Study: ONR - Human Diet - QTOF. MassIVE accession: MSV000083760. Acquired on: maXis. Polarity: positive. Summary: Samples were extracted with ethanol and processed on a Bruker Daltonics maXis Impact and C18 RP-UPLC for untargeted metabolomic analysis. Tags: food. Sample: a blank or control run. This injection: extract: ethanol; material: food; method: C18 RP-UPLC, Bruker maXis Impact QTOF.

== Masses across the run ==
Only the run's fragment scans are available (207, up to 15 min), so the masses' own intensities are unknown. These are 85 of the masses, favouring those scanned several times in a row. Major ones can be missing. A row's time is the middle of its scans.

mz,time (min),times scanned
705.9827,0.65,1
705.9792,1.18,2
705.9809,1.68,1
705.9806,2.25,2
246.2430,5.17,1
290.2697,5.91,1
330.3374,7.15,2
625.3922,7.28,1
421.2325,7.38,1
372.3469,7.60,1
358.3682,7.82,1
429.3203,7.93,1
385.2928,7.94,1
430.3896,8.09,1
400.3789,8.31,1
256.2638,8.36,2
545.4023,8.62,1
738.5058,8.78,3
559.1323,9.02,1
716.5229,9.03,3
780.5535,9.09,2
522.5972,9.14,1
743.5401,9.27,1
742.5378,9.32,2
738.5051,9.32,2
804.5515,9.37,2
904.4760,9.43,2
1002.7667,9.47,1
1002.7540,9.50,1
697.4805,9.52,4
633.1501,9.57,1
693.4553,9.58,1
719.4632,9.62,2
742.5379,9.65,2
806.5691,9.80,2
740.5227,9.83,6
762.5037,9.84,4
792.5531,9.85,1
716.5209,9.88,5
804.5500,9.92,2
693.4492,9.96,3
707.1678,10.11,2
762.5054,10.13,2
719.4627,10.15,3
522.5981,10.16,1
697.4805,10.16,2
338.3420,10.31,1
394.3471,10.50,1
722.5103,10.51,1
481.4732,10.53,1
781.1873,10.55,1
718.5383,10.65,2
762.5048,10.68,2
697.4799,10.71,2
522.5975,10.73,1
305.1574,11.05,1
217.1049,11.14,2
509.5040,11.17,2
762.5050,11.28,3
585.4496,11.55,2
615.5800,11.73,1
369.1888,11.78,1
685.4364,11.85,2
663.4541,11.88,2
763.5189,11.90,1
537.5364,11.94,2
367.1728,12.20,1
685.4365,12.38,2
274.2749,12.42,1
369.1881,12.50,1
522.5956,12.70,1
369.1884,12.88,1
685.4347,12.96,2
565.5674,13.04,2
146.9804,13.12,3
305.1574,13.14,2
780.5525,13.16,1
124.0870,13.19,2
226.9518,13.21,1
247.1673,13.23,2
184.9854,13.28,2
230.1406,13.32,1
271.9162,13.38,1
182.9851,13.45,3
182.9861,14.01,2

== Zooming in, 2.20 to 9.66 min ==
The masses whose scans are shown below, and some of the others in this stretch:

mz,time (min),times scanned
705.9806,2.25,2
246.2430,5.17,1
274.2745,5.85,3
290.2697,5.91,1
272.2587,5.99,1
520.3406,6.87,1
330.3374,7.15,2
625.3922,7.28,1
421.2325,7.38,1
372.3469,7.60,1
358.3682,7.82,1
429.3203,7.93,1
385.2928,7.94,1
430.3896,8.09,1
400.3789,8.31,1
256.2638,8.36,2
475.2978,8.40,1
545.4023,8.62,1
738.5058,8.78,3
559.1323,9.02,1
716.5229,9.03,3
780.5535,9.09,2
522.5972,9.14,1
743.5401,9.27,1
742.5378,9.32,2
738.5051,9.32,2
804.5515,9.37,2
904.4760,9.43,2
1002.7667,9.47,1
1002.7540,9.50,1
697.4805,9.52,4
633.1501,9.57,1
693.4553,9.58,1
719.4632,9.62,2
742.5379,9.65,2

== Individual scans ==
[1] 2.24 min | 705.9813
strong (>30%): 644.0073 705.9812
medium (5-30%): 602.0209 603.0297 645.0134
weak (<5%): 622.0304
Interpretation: C19H22FKNO20S2+ fits the precursor's mass; [M+K]+ of C19H22FNO20S2. Structure not assigned.
Fragment ions: 602.0209 C17H22FKNO17S+; 603.0297 C19H20FO19S+; 622.0304 C19H21KNO20+; 644.0073 C19H22FKO19S+•; 705.9812 precursor

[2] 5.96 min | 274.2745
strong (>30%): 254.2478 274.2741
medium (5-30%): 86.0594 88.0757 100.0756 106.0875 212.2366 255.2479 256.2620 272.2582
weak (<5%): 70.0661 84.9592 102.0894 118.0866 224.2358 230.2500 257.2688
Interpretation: The ion is C16H36NO2+.

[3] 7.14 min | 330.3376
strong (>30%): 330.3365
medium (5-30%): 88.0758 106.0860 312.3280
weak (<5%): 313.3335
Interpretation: The ion is C20H44NO2+.

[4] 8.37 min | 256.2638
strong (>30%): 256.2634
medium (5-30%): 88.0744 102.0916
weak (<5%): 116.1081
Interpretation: The ion is C16H34NO+. This scan alone may not settle the call.

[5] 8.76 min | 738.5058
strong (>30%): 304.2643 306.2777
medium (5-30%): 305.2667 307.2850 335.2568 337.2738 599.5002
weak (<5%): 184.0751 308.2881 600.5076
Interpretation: Tentative composition C41H73NO8P+. This scan alone may not settle the call.

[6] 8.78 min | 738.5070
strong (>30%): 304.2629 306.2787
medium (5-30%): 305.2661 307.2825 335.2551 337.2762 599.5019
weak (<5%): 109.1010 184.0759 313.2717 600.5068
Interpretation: Tentatively CCC=CCC=CCC=CCCCCCCCC(=O)OCC(O)COP(=O)(O)OCCNC(=O)CCCCCCCC=CCC=CCCCCC or a related isomer (C41H72NO8P, [M+H]+).
Fragment ions: 184.0759 C12H10NO+; 304.2629 C20H34NO+; 306.2787 C20H36NO+; 599.5019 C39H67O4+

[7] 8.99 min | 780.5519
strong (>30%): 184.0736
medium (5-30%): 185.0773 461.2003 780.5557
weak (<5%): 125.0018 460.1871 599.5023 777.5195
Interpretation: Fragments are those of a phosphatidylcholine. Mass fits PC 36:5, C44H78NO8P, as [M+H]+.
Fragment ions: 184.0736 C5H15NO4P+; 780.5557 precursor

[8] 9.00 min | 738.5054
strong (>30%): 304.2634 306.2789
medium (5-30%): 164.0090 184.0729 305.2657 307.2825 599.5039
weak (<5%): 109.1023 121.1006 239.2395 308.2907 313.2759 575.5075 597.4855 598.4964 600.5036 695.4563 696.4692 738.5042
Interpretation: Lipid PE 34:2 (C39H74NO8P, [M+Na]+); chains and positions are not fixed. Another ion of the same compound would help confirm this.
Fragment ions: 164.0090 C2H8NNaO4P+; 304.2634 C20H34NO+; 306.2789 C20H36NO+; 738.5042 precursor

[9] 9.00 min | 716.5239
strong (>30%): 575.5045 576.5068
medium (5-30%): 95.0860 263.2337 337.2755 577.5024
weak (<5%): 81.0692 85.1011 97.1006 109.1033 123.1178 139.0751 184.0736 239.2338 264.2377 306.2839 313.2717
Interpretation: Level 3: PE 34:2 | C39H74NO8P | [M+H]+. Sum composition; the individual chains are not resolved.
Fragment ions: 95.0860 C7H11+; 97.1006 C7H13+; 575.5045 C37H67O4+

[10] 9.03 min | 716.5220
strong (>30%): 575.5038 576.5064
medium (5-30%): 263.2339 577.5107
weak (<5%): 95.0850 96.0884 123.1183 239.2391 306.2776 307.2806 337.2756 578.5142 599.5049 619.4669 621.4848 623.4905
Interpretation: PE 34:2, C39H74NO8P, [M+H]+; phosphatidylethanolamine by its class-specific fragments. Sum composition; the individual chains are not resolved.
Fragment ions: 95.0850 C7H11+; 575.5038 C37H67O4+; 621.4848 C34H70O7P+

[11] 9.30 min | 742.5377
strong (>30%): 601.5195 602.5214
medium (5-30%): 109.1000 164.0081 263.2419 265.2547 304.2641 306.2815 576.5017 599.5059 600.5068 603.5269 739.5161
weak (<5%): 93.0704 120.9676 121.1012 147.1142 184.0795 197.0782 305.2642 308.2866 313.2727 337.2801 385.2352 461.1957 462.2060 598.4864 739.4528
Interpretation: Lipid: PE 36:3 (C41H76NO8P, [M+H]+).
Fragment ions: 304.2641 C20H34NO+; 313.2727 C19H37O3+; 385.2352 C17H38O7P+; 599.5059 C39H67O4+; 601.5195 C39H69O4+

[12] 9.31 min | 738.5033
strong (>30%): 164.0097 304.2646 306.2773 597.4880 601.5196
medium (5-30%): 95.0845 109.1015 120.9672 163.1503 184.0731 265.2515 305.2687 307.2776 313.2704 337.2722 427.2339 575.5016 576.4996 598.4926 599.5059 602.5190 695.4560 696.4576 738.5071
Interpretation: Tentative composition C39H74NNaO8P+. Class: Glycerophospholipids.
Fragment ions: 109.1015 C8H13+; 265.2515 C16H34NaO+; 304.2646 C20H34NO+; 306.2773 C18H37NNaO+; 337.2722 C19H38NaO3+; 576.4996 C36H66NO4+; 696.4576 C36H68NNaO8P+; 738.5071 precursor

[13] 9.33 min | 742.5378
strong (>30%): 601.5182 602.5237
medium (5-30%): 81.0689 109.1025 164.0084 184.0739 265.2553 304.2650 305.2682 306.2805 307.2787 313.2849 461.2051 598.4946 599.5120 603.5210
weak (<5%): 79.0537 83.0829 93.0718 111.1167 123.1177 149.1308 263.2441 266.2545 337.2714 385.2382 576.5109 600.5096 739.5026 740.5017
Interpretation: The ion is C41H77NO8P+. Class: Glycerophospholipids.
Fragment ions: 81.0689 C6H9+; 123.1177 C9H15+; 184.0739 C5H15NO4P+; 305.2682 C17H37O4+; 306.2805 C20H36NO+; 598.4946 C35H69NO4P+; 601.5182 C39H69O4+

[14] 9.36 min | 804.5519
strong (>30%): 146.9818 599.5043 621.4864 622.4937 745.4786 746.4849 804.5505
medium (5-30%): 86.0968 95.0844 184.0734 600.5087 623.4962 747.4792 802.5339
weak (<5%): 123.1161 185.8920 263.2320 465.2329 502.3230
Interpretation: A weak lead: PC 36:4, C44H80NO8P, [M+Na]+.
Fragment ions: 86.0968 C5H12N+; 123.1161 C9H15+; 146.9818 C2H5NaO4P+; 599.5043 C39H67O4+; 745.4786 C41H71NaO8P+; 746.4849 C41H72NaO8P+•; 747.4792 C40H71NNaO8P+•; 804.5505 precursor

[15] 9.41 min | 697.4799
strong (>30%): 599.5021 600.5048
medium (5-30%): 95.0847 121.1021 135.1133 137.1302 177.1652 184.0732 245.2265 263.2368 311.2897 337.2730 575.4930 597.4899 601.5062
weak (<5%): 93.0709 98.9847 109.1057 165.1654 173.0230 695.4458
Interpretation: Likely formula C39H69O8P ([M+H]+, ion C39H70O8P+).
Fragment ions: 93.0709 C7H9+; 95.0847 C7H11+; 98.9847 H4O4P+; 121.1021 C9H13+; 245.2265 C18H29+; 263.2368 C18H31O+; 337.2730 C21H37O3+; 597.4899 C39H65O4+; 599.5021 C39H67O4+

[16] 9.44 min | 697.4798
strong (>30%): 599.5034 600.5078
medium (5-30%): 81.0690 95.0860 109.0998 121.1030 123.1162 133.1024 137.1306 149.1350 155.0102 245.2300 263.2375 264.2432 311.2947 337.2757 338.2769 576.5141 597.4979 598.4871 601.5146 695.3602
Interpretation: Likely formula C39H69O8P ([M+H]+, ion C39H70O8P+). Class: Glycerophospholipids. This scan alone may not settle the call.
Fragment ions: 81.0690 C6H9+; 95.0860 C7H11+; 123.1162 C9H15+; 155.0102 C3H8O5P+; 263.2375 C18H31O+; 311.2947 C20H39O2+; 599.5034 C39H67O4+

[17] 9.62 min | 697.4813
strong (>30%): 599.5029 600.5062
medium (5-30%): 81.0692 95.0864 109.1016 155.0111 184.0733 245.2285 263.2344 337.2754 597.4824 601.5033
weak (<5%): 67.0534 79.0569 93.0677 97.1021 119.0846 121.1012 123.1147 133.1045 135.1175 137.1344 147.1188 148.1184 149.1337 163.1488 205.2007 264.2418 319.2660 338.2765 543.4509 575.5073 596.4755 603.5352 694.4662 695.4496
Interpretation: A weak lead: PA 36:4, C39H69O8P, [M+H]+.
Fragment ions: 81.0692 C6H9+; 95.0864 C7H11+; 109.1016 C8H13+; 121.1012 C9H13+; 155.0111 C3H8O5P+; 599.5029 C39H67O4+

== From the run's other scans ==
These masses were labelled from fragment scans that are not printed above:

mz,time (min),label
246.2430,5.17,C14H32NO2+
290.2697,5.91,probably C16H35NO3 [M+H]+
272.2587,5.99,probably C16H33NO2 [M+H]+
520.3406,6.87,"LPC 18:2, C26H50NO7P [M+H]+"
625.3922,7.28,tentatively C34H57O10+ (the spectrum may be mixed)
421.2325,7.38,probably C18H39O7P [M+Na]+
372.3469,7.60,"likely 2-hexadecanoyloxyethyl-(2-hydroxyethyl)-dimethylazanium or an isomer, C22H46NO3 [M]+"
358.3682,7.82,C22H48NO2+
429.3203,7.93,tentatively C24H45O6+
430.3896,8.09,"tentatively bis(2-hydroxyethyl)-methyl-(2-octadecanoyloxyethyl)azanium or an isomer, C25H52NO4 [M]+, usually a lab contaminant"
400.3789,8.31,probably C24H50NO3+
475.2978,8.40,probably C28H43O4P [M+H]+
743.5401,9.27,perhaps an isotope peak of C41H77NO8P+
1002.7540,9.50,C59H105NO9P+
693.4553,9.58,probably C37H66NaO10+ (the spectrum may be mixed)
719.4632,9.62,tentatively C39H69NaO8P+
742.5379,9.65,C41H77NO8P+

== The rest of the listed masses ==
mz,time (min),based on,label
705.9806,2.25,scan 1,probably C19H22FNO20S2 [M+K]+
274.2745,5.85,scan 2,probably C16H36NO2+
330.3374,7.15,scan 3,probably C20H44NO2+
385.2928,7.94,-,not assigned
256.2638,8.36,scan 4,probably C16H34NO+
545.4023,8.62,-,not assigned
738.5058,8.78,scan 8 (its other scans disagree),"likely PE 34:2, C39H74NO8P [M+Na]+"
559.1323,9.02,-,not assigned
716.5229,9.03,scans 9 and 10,"PE 34:2, C39H74NO8P [M+H]+"
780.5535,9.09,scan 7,"PC 36:5, C44H78NO8P [M+H]+"
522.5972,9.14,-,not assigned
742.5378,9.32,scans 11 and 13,"PE 36:3, C41H76NO8P [M+H]+"
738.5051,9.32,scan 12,tentatively C39H74NNaO8P+
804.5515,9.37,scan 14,"tentatively PC 36:4, C44H80NO8P [M+Na]+"
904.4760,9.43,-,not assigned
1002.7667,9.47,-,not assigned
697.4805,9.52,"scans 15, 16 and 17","tentatively PA 36:4, C39H69O8P [M+H]+"
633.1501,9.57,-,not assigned